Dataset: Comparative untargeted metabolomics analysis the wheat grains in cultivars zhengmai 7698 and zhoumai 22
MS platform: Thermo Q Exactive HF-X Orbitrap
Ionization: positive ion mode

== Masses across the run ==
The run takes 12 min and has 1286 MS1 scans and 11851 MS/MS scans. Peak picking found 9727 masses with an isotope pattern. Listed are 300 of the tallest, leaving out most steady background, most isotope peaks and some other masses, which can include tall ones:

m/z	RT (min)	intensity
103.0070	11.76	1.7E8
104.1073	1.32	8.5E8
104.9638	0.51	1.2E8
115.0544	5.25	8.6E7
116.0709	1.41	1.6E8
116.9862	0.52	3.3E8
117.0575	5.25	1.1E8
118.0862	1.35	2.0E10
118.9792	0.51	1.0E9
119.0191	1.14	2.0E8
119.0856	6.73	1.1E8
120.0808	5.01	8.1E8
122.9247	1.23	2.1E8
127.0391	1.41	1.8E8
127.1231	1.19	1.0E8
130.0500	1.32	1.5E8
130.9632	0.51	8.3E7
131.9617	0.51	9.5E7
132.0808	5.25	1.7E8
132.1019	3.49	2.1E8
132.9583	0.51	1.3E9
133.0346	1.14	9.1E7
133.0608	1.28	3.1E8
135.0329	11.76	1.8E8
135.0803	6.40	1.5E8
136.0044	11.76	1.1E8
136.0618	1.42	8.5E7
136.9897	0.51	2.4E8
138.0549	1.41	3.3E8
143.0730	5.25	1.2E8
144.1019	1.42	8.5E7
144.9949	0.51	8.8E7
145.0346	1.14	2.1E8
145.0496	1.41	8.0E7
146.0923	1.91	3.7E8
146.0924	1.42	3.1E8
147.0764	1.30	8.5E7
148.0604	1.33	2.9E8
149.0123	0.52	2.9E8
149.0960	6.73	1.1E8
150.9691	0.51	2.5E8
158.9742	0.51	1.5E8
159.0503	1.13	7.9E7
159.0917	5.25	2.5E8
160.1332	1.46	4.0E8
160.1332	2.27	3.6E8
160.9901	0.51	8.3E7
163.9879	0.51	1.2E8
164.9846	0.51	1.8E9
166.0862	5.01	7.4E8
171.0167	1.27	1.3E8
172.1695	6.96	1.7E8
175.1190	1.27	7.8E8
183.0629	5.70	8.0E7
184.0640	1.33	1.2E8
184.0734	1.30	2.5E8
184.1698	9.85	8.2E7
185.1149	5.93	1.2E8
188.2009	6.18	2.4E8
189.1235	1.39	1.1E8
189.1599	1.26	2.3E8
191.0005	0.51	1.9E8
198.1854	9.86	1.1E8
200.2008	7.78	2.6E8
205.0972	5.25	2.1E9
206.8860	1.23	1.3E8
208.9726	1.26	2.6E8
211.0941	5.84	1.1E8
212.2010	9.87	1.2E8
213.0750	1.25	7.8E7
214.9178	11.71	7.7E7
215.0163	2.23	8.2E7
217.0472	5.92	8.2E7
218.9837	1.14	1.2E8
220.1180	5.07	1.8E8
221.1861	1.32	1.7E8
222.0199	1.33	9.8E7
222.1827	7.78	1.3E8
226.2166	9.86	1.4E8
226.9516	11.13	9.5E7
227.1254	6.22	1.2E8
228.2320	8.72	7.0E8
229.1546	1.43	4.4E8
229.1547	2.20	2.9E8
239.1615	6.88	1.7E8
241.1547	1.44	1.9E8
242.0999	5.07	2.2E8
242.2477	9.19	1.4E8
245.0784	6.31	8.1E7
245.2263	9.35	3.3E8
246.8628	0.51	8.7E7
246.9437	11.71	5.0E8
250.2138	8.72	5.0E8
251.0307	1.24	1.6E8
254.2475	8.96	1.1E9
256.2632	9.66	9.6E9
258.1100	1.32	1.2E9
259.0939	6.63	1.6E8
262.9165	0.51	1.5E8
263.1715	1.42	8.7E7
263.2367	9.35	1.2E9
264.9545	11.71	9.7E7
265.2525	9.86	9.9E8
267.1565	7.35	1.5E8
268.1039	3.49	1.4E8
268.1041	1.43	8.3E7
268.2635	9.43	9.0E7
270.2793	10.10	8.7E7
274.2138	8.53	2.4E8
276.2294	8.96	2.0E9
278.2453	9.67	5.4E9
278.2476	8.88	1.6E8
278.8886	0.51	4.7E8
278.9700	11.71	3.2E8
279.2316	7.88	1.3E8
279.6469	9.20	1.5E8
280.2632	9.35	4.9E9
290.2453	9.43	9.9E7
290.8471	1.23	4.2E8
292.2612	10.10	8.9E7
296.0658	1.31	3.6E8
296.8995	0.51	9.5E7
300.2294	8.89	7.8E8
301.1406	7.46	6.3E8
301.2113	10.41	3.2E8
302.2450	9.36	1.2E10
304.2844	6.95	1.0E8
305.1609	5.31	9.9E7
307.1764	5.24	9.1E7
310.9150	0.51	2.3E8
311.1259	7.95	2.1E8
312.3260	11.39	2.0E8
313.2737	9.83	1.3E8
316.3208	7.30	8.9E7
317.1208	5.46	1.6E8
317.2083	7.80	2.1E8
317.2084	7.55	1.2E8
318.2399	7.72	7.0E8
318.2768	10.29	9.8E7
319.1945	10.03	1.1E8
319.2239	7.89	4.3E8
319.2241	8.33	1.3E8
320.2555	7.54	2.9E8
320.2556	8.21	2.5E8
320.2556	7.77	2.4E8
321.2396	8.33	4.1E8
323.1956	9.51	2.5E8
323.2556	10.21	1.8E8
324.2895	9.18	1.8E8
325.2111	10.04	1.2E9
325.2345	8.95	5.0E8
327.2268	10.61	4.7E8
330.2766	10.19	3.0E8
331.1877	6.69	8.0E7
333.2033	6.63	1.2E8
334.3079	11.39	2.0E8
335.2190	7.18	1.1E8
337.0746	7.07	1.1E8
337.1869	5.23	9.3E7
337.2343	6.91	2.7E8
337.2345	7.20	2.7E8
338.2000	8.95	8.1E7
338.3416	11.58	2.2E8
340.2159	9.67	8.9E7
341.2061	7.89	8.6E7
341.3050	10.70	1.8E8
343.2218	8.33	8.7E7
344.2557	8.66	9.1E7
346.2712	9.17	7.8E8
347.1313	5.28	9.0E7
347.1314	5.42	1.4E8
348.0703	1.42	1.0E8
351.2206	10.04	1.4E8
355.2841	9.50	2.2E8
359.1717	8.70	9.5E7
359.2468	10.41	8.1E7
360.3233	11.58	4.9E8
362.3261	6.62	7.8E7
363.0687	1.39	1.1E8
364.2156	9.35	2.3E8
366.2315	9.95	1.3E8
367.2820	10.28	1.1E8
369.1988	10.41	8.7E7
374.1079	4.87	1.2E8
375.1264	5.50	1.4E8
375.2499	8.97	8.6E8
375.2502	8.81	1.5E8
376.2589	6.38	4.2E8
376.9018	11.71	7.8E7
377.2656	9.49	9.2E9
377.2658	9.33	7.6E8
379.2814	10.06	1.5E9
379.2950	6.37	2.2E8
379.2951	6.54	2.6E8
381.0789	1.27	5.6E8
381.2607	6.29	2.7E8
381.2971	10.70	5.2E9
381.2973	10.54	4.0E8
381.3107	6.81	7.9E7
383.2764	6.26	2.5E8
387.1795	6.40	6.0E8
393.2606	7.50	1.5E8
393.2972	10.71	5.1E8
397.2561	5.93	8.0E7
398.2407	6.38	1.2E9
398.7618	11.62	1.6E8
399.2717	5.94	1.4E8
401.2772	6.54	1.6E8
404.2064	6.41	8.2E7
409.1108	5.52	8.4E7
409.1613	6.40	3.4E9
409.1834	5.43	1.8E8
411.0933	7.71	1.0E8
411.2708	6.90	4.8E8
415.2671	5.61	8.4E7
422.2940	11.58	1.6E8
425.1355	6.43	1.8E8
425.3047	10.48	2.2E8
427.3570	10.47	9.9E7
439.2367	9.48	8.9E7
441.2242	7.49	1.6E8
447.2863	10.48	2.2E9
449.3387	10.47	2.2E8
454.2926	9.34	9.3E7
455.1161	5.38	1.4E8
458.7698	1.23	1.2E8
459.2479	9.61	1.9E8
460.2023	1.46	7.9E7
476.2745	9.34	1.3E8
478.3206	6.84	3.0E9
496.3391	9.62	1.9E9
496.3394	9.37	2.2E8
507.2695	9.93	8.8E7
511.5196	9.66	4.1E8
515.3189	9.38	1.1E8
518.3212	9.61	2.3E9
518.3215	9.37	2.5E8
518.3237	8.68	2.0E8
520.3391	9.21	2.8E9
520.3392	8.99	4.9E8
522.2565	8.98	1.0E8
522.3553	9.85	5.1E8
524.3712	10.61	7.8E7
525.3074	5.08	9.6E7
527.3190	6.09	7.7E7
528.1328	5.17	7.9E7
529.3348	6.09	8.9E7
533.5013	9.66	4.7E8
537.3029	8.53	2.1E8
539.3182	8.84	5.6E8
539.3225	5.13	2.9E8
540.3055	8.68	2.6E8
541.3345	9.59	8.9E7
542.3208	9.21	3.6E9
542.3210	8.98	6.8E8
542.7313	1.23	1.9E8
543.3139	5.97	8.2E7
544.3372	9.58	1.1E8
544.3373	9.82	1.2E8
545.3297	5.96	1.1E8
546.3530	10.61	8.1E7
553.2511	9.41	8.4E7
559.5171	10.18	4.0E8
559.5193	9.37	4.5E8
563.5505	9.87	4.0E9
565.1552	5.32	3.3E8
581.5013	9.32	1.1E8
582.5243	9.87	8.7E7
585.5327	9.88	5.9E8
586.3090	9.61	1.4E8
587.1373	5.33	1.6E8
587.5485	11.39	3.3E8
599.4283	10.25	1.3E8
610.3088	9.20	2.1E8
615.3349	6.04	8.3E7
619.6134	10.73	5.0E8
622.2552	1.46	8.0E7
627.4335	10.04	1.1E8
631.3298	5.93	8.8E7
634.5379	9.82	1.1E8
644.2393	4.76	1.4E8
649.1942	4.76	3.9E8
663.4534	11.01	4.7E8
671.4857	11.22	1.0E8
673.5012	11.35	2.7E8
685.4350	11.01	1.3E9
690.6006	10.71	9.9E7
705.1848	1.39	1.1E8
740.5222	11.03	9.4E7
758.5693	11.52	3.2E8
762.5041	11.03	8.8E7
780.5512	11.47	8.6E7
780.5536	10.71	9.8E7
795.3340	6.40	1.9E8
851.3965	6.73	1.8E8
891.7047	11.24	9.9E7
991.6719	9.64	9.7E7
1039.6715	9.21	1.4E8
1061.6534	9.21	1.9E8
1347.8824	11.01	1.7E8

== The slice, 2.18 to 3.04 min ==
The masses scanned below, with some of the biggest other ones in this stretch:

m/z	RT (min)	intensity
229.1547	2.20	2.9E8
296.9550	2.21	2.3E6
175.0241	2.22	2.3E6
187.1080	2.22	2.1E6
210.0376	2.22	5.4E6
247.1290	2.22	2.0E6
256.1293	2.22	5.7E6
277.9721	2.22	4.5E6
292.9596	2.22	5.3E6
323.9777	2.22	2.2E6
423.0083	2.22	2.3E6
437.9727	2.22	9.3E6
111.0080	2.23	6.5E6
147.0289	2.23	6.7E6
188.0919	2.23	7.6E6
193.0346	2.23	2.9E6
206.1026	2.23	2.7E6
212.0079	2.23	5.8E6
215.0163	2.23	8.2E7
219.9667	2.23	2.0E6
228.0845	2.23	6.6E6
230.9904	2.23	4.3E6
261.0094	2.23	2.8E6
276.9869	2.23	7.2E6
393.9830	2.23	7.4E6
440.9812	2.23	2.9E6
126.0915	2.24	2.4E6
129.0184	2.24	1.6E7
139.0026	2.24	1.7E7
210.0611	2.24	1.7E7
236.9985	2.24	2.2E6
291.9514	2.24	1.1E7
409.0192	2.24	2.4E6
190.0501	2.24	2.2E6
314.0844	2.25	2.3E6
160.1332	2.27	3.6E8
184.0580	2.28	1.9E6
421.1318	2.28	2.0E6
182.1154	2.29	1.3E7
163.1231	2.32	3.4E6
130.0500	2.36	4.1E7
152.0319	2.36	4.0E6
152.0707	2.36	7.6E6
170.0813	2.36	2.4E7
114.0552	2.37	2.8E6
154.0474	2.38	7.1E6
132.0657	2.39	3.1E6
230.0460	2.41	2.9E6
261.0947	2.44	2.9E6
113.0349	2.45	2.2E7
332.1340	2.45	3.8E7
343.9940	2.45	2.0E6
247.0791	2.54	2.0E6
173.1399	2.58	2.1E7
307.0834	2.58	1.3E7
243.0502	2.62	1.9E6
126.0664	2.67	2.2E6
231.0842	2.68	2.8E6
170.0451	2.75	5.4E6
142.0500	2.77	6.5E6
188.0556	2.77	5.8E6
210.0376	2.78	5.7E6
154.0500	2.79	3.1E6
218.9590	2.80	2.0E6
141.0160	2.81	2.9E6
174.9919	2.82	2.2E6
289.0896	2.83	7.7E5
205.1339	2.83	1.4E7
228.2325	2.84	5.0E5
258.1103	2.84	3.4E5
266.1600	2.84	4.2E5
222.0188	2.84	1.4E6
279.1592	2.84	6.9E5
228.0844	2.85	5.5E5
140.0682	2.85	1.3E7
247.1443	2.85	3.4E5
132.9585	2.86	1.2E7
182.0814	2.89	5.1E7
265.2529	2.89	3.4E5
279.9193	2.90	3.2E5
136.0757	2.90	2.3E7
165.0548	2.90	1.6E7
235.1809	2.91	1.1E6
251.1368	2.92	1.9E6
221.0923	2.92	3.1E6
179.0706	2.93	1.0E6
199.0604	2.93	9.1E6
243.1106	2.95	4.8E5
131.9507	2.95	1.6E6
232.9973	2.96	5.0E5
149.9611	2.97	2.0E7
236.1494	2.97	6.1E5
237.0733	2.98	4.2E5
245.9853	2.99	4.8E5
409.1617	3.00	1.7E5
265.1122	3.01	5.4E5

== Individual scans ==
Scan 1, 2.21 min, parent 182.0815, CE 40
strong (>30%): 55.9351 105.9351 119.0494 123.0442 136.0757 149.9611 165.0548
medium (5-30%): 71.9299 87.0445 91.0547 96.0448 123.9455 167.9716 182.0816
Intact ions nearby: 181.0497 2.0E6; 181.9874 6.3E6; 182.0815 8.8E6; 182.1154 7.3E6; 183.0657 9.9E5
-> Tentatively Tyrosine, NC(Cc1ccc(O)cc1)C(=O)O (C9H11NO3, [M+H]+). Estimated probability 0.69. Class: Carboxylic acids and derivatives. The spectrum may be mixed.
Peaks: 87.0445 C4H7O2+ | 91.0547 C7H7+ | 96.0448 C5H6NO+ | 119.0494 C8H7O+ | 123.0442 C7H7O2+ | 136.0757 C8H10NO+ | 165.0548 C9H9O3+ | 182.0816 precursor
Possible structures for C9H11NO3 [M+H]+ (probability): Tyrosine, NC(Cc1ccc(O)cc1)C(=O)O: 69% | something else: 31%

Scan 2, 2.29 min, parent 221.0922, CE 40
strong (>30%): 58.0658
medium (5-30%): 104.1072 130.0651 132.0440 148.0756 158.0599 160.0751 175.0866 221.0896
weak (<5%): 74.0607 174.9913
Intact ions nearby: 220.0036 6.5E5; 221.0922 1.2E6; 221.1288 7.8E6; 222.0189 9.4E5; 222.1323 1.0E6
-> Likely formula C11H12N2O3 ([M+H]+, ion C11H13N2O3+). Estimated probability 0.85. The spectrum may be mixed.
Peaks: 58.0658 C3H8N+ | 74.0607 C3H8NO+ | 130.0651 C9H8N+ | 132.0440 C8H6NO+ | 148.0756 C9H10NO+ | 158.0599 C10H8NO+ | 175.0866 C10H11N2O+
Possible structures for C11H12N2O3 [M+H]+ (probability): Oxindolylalanine, NC(CC1C(=O)Nc2ccccc21)C(=O)O: 19% | 5-hydroxy-l-tryptophan, NC(Cc1c[nH]c2ccc(O)cc12)C(=O)O: 15% | O=C(O)C1CC2c3ccccc3NOC2N1: 3% | something else: 63%

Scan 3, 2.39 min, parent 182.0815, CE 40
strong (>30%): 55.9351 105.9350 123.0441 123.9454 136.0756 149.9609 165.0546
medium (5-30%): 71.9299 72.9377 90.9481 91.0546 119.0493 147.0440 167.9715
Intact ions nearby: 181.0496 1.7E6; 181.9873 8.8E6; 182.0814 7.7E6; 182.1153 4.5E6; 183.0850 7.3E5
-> Tentatively Tyrosine, NC(Cc1ccc(O)cc1)C(=O)O (C9H11NO3, [M+H]+). Much of the strong signal is not assigned to this ion. The spectrum may be mixed.

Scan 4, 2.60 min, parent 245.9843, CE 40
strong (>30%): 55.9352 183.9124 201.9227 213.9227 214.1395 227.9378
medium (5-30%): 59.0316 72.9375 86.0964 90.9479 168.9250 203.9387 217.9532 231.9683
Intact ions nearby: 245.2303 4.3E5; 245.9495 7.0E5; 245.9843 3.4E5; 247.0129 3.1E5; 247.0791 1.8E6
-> Likely inorganic or metal-containing ion. Estimated probability 0.80. The spectrum may be mixed.

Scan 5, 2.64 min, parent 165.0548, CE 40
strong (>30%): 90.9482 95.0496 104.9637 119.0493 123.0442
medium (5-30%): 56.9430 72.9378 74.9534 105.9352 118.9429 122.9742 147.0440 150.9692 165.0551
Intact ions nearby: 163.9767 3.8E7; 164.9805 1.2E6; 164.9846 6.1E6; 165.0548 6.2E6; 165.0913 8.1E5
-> This mass peaks at the same time as that of scan 1, and the two masses fit one molecule, C9H11NO3, as [M+H]+ there and [M+H-NH3]+ here. The ion is then C9H9O3+.

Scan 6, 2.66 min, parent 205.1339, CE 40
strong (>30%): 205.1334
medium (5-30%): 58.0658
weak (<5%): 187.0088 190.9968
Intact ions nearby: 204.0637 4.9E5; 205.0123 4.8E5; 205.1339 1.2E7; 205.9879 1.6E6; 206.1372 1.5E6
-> Likely formula C12H16N2O ([M+H]+, ion C12H17N2O+). Estimated probability 0.93.
Peaks: 58.0658 C3H8N+ | 205.1334 precursor
Possible structures for C12H16N2O [M+H]+ (probability): N-Methylcytisine, CN1CC2CC(C1)c1cccc(=O)n1C2: 49% | something else: 51%

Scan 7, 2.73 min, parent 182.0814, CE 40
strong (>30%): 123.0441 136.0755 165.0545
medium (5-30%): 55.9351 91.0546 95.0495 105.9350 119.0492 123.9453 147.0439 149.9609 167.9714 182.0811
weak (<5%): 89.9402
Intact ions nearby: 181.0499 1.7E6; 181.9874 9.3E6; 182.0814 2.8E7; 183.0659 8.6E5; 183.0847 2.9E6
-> The ion is C9H12NO3+. Estimated probability 1.00. Class: Carboxylic acids and derivatives.
Peaks: 91.0546 C7H7+ | 95.0495 C6H7O+ | 119.0492 C8H7O+ | 123.0441 C7H7O2+ | 136.0755 C8H10NO+ | 147.0439 C9H7O2+ | 165.0545 C9H9O3+ | 182.0811 precursor

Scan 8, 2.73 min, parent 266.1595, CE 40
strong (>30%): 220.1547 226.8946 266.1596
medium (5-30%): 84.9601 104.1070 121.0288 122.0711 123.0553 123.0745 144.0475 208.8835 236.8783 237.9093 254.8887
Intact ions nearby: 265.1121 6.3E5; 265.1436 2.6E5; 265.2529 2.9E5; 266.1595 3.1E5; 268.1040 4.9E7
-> Neutral losses: CH2O2 to 220.1547, C6H10O5 to 104.1070. Small ions: 123.0553 C6H7N2O+, 122.0711 C6H8N3+, 104.1070 C5H14NO+. The spectrum may be mixed.

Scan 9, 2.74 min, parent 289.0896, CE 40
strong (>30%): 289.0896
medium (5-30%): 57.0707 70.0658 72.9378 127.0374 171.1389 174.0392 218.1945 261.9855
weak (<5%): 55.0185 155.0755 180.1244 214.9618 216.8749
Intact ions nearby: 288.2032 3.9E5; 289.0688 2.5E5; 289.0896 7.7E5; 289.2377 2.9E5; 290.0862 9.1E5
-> Neutral losses: C6H10O5 to 127.0374. Small ions: 70.0658 C4H8N+, 55.0185 C3H3O+.

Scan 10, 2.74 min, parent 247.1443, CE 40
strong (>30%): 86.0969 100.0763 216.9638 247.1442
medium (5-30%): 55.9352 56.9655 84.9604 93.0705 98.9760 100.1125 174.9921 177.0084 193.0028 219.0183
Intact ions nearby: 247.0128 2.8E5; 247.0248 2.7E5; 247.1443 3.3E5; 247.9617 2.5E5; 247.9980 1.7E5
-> Ion formula probably C14H19N2O2+. The spectrum may be mixed.

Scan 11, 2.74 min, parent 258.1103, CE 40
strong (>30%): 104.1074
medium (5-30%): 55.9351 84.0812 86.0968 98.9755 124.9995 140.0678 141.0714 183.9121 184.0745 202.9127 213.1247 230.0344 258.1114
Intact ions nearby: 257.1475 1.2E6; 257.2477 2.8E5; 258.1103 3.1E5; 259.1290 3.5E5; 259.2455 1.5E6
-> The ion is C8H21NO6P+. Estimated probability 0.97. Class: Glycerophospholipids.
Peaks: 84.0812 C5H10N+ | 86.0968 C5H12N+ | 104.1074 C5H14NO+ | 124.9995 C2H6O4P+ | 184.0745 C5H15NO4P+ | 258.1114 precursor

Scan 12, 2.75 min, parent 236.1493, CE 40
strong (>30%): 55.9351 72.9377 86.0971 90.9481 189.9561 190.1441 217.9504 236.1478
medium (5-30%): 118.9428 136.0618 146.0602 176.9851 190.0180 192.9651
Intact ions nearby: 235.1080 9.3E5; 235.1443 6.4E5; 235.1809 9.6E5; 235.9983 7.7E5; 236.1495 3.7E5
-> Neutral losses: CH2O2 to 190.1441. Small ions: 86.0971 C5H12N+. The spectrum may be mixed.

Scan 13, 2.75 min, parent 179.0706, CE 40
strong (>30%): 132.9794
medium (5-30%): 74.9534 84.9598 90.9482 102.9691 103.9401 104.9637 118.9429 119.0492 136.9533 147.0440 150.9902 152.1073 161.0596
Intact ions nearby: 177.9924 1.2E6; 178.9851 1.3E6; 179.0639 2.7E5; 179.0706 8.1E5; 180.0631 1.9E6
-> Unknown. The spectrum may be mixed.

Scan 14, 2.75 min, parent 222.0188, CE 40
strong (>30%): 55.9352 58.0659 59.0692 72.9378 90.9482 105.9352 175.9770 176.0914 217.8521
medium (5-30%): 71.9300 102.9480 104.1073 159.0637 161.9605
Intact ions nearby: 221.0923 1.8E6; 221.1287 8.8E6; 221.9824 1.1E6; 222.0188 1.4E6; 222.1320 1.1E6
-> Likely inorganic or metal-containing ion. Estimated probability 0.80. The spectrum may be mixed.

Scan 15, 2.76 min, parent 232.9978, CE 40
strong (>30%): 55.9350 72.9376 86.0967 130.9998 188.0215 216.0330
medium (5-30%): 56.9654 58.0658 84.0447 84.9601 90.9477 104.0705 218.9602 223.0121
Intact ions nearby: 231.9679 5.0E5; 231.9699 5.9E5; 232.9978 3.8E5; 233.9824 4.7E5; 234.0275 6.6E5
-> Small ions: 84.0447 C4H6NO+. The spectrum may be mixed.

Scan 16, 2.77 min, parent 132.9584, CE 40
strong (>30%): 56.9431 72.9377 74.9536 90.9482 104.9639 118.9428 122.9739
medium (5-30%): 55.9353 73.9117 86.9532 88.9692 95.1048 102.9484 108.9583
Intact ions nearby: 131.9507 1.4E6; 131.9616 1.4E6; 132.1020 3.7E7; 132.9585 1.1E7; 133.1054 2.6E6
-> Likely inorganic or metal-containing ion. Estimated probability 0.80.

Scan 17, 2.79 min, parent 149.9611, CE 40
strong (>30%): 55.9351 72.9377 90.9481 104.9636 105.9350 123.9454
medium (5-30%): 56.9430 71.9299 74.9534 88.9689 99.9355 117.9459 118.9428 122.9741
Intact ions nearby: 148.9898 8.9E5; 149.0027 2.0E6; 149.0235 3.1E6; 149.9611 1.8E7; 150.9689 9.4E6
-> Likely inorganic or metal-containing ion. Estimated probability 0.80.

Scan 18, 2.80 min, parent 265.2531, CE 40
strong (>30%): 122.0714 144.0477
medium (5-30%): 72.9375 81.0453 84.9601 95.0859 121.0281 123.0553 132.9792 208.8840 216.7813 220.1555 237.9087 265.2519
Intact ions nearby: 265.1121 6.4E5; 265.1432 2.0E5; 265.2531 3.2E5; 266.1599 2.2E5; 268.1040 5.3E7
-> Small ions: 95.0859 C7H11+. The spectrum may be mixed.

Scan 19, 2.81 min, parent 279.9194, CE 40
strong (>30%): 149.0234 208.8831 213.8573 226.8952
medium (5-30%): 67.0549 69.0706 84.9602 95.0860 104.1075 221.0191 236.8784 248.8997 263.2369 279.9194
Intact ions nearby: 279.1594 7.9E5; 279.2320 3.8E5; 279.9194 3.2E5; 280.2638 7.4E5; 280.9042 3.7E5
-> Small ions: 69.0706 C5H9+, 67.0549 C5H7+. The spectrum may be mixed.

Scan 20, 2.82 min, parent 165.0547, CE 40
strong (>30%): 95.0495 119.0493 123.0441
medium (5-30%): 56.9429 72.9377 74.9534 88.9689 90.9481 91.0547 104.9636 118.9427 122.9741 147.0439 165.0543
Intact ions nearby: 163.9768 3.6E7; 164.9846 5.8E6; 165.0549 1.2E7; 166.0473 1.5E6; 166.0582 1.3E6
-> This mass peaks at the same time as that of scan 1, and together they fit one molecule, C9H11NO3, as [M+H]+ there and [M+H-NH3]+ here. That would make the ion C9H9O3+.
Peaks: 91.0547 C7H7+ | 95.0495 C6H7O+ | 119.0493 C8H7O+ | 123.0441 C7H7O2+ | 147.0439 C9H7O2+ | 165.0543 precursor

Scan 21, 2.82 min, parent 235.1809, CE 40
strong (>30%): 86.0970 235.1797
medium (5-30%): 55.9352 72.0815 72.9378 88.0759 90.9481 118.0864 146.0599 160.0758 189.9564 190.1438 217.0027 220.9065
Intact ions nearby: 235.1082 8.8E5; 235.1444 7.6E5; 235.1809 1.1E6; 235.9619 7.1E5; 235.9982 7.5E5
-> Likely formula C14H22N2O ([M+H]+, ion C14H23N2O+). Estimated probability 0.89. Class: Carboxylic acids and derivatives. The spectrum may be mixed.
Peaks: 72.0815 C4H10N+ | 86.0970 C5H12N+ | 88.0759 C4H10NO+ | 235.1797 precursor

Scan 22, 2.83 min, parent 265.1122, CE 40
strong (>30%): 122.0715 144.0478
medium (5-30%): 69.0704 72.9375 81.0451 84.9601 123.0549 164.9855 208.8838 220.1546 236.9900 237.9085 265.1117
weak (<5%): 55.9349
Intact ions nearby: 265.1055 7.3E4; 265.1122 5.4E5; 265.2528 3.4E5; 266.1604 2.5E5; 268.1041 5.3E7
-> The ion is C12H17N4OS+. Estimated probability 0.99. Class: Diazines.
Peaks: 69.0704 C5H9+ | 81.0451 C4H5N2+ | 122.0715 C6H8N3+ | 123.0549 C6H7N2O+ | 144.0478 C6H10NOS+ | 265.1117 precursor

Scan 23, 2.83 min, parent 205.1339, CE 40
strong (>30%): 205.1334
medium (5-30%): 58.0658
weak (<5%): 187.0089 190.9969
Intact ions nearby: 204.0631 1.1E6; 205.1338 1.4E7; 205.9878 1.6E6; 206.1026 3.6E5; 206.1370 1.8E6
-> Likely formula C12H16N2O ([M+H]+, ion C12H17N2O+). Estimated probability 0.93.
Peaks: 58.0658 C3H8N+ | 205.1334 precursor
Possible structures for C12H16N2O [M+H]+ (probability): N-Methylcytisine, CN1CC2CC(C1)c1cccc(=O)n1C2: 49% | something else: 51%

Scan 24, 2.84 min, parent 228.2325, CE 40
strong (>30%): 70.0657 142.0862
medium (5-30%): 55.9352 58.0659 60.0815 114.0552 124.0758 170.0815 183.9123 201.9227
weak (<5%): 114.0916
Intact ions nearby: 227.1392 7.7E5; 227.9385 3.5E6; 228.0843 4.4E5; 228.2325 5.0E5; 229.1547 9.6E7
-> Small ions: 70.0657 C4H8N+, 60.0815 C3H10N+, 58.0659 C3H8N+. The spectrum may be mixed.

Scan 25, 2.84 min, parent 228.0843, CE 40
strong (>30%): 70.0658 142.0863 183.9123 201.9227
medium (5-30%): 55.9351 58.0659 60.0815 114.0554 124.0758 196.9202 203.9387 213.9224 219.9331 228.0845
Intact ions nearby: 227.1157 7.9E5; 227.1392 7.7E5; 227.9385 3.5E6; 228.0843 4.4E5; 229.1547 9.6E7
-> Small ions: 114.0554 C5H8NO2+, 70.0658 C4H8N+, 60.0815 C3H10N+, 58.0659 C3H8N+. The spectrum may be mixed.

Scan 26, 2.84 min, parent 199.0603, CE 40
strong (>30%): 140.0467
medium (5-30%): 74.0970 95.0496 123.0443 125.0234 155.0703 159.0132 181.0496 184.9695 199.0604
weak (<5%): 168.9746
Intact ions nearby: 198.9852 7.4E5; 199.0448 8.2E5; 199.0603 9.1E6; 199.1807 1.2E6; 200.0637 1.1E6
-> C9H10O5, seen as [M+H]+. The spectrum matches Syringic acid, O=C(O)c1cc(OC)c(O)c(OC)c1 (MSI level 2). Class: Benzenoids / Benzene and substituted derivatives.
Peaks: 95.0496 C6H7O+ | 123.0443 C7H7O2+ | 125.0234 C6H5O3+ | 140.0467 C7H8O3+• | 155.0703 C8H11O3+ | 181.0496 C9H9O4+ | 199.0604 precursor

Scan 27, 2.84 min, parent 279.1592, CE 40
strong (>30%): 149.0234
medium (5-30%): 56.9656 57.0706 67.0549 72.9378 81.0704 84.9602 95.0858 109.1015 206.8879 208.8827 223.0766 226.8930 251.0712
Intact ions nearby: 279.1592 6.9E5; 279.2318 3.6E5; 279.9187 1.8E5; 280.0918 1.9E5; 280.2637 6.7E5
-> The ion is C16H23O4+. Estimated probability 0.99. Class: Benzene and substituted derivatives.
Peaks: 57.0706 C4H9+ | 67.0549 C5H7+ | 81.0704 C6H9+ | 95.0858 C7H11+ | 109.1015 C8H13+ | 149.0234 C8H5O3+
Possible structures for C16H22O4 [M+H]+ (probability): Dibutyl phthalate, CCCCOC(=O)c1ccccc1C(=O)OCCCC: 20% | Diisobutyl phthalate, CC(C)COC(=O)c1ccccc1C(=O)OCC(C)C: 5% | MEHP, CCCCC(CC)COC(=O)c1ccccc1C(=O)O: 5% | something else: 70%

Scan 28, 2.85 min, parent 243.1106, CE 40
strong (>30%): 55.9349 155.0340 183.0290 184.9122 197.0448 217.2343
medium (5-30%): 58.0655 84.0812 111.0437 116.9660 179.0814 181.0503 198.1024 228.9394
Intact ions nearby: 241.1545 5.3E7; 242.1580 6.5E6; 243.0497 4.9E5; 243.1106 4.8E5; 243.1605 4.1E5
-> Likely formula C12H16N2O2 ([M+Na]+, ion C12H16N2NaO2+). Another ion of the same compound would help confirm this. Estimated probability 0.76. The spectrum may be mixed.
Peaks: 58.0655 C3H8N+ | 84.0812 C5H10N+ | 111.0437 C6H7O2+ | 155.0340 C8H6NNaO+• | 179.0814 C9H11N2O2+

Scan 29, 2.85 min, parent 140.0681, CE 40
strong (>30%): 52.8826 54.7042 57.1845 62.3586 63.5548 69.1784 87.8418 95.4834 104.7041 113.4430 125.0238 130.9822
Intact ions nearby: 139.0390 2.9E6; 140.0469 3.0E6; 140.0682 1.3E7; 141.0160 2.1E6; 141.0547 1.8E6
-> Ion formula probably C5H11NNaO2+. Possibly formed in the source. Much of the strong signal is not assigned to this ion.

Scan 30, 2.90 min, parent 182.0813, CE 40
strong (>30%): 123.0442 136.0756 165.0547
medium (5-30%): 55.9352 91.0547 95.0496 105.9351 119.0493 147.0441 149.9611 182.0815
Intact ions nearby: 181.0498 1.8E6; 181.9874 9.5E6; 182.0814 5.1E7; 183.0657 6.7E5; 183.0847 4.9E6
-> The ion is C9H12NO3+. Estimated probability 1.00. Class: Carboxylic acids and derivatives.
Peaks: 91.0547 C7H7+ | 95.0496 C6H7O+ | 119.0493 C8H7O+ | 123.0442 C7H7O2+ | 136.0756 C8H10NO+ | 147.0441 C9H7O2+ | 165.0547 C9H9O3+ | 182.0815 precursor

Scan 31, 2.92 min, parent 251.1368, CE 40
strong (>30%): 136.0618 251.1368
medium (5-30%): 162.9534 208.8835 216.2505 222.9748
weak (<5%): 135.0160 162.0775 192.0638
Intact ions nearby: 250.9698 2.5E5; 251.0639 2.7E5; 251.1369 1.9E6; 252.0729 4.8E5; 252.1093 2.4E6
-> The ion is C11H20N2NaO3+. Another ion of the same compound would help confirm this. Estimated probability 0.97.
Peaks: 135.0160 C4H4N2NaO2+ | 192.0638 C8H11NNaO3+ | 251.1368 precursor

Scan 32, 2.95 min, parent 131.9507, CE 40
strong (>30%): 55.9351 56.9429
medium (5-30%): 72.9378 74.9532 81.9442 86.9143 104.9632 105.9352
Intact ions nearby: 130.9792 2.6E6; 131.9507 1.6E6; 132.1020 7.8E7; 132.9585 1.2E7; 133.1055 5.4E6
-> Likely inorganic or metal-containing ion. Estimated probability 0.80. The spectrum may be mixed.

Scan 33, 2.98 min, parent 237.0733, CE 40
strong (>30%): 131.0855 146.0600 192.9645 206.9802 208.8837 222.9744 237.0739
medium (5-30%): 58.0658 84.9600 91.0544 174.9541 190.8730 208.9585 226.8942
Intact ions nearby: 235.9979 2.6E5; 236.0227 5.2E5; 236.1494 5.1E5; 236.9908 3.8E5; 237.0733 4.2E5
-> Small ions: 91.0544 C7H7+. The spectrum may be mixed.

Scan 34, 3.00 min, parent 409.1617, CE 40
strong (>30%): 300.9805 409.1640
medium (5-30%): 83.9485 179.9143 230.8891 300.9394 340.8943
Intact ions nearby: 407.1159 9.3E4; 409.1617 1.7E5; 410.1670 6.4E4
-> Ion formula probably C22H26NaO6+. Another ion of the same compound would help confirm this. Much of the strong signal is not assigned to this ion.

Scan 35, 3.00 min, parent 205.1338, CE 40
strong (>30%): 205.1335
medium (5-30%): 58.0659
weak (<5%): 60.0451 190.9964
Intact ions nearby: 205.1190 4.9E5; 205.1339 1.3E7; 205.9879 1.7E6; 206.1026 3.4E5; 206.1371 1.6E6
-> Likely formula C12H16N2O ([M+H]+, ion C12H17N2O+). Estimated probability 0.93.
Peaks: 58.0659 C3H8N+ | 60.0451 C2H6NO+ | 205.1335 precursor
Possible structures for C12H16N2O [M+H]+ (probability): N-Methylcytisine, CN1CC2CC(C1)c1cccc(=O)n1C2: 49% | something else: 51%

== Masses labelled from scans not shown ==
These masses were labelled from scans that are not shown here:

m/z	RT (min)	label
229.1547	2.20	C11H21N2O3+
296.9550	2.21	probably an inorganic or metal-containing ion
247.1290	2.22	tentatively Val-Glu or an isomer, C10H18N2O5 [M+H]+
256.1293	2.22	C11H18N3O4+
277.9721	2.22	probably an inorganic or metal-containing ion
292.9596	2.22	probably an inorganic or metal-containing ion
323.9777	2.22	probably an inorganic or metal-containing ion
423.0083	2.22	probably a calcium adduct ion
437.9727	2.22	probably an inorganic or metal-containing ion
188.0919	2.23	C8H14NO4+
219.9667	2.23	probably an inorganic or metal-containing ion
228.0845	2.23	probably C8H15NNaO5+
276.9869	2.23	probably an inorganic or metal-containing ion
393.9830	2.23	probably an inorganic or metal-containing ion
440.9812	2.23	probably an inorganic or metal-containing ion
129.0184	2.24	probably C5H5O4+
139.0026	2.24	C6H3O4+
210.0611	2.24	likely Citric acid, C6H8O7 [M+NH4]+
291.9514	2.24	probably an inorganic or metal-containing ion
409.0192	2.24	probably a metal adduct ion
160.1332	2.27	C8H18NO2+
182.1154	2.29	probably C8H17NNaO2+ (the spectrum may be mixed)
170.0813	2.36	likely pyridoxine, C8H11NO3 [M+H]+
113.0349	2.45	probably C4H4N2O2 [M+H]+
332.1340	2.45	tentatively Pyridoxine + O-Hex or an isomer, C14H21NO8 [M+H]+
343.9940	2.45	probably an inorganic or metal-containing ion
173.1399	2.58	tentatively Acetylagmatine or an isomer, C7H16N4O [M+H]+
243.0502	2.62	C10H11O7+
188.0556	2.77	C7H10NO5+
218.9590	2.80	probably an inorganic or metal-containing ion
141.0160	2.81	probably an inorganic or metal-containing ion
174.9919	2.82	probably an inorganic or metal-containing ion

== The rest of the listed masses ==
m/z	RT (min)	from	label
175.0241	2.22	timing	probably [M+H-H2O]+ of the molecule that gives 210.0611 (likely Citric acid)
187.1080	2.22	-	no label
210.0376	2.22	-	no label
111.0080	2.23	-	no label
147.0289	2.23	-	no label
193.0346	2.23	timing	probably [M+H]+ of the molecule that gives 210.0611 (likely Citric acid)
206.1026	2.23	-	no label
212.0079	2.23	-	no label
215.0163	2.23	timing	probably [M+Na]+ of the molecule that gives 210.0611 (likely Citric acid)
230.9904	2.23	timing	probably [M+K]+ of the molecule that gives 210.0611 (likely Citric acid)
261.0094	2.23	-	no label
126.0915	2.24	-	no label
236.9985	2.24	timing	probably [M+2Na-H]+ of the molecule that gives 210.0611 (likely Citric acid)
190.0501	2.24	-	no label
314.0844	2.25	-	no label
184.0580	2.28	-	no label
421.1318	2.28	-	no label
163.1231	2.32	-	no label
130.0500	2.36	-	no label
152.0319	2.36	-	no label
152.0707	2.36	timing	probably [M+H-H2O]+ of the molecule that gives 170.0813 (likely pyridoxine)
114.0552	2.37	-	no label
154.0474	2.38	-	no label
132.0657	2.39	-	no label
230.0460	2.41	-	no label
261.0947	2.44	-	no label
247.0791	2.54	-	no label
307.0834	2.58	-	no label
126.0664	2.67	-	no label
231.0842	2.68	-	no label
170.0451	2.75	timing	probably [M+H-H2O]+ of the molecule that gives 188.0556 (C7H9NO5)
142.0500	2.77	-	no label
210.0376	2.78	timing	probably [M+Na]+ of the molecule that gives 188.0556 (C7H9NO5)
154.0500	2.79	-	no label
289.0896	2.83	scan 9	no label
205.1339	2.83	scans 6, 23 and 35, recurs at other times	probably C12H16N2O [M+H]+ (perhaps background, or a peak's tail)
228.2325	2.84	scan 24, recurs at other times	no label (perhaps background, or a peak's tail)
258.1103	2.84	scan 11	C8H21NO6P+
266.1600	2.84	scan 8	no label
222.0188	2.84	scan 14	probably an inorganic or metal-containing ion
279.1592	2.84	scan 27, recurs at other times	C16H23O4+ (perhaps background, or a peak's tail)
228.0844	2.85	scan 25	no label
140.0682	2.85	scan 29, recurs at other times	tentatively C5H11NNaO2+ (the spectrum may be mixed) (perhaps background, or a peak's tail)
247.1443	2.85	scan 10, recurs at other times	tentatively C14H19N2O2+ (the spectrum may be mixed) (perhaps background, or a peak's tail)
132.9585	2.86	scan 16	probably an inorganic or metal-containing ion
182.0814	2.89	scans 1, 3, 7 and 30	tentatively Tyrosine, C9H11NO3 [M+H]+ (the spectrum may be mixed)
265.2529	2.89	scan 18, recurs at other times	no label (perhaps background, or a peak's tail)
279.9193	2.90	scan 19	no label
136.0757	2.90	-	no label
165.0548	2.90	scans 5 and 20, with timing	probably [M+H-NH3]+ of the molecule that gives 182.0814 (tentatively Tyrosine)
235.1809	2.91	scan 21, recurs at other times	probably C14H22N2O [M+H]+ (the spectrum may be mixed) (perhaps background, or a peak's tail)
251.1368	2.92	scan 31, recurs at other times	probably C11H20N2NaO3+ (perhaps background, or a peak's tail)
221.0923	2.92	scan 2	probably C11H12N2O3 [M+H]+ (the spectrum may be mixed)
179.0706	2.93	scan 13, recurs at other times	no label (perhaps background, or a peak's tail)
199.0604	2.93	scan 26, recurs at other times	putatively Syringic acid, C9H10O5 [M+H]+ (perhaps background, or a peak's tail)
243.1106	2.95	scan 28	probably C12H16N2O2 [M+Na]+ (the spectrum may be mixed)
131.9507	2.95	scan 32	probably an inorganic or metal-containing ion
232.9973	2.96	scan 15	no label
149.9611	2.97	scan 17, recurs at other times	probably an inorganic or metal-containing ion (perhaps background, or a peak's tail)
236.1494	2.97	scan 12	no label
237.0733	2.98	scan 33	no label
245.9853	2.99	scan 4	probably an inorganic or metal-containing ion
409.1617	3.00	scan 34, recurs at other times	tentatively C22H26NaO6+ (the spectrum may be mixed) (perhaps background, or a peak's tail)
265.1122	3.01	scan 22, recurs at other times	C12H17N4OS+ (perhaps background, or a peak's tail)

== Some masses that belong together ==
- At 2.24 min, 6 masses probably come from one molecule, likely Citric acid (C6H8O7): 210.0611 [M+NH4]+, 193.0346 [M+H]+, 215.0163 [M+Na]+, 230.9904 [M+K]+, 175.0241 [M+H-H2O]+ and 236.9985 [M+2Na-H]+.
- At 2.36 min, 2 masses probably come from one molecule, likely pyridoxine (C8H11NO3): 170.0813 [M+H]+ and 152.0707 [M+H-H2O]+.
- At 2.77 min, 3 masses probably come from one molecule, C7H9NO5: 188.0556 [M+H]+, 210.0376 [M+Na]+ and 170.0451 [M+H-H2O]+.
- At 2.89 min, 2 masses probably come from one molecule, tentatively Tyrosine (C9H11NO3): 182.0814 [M+H]+ and 165.0548 [M+H-NH3]+.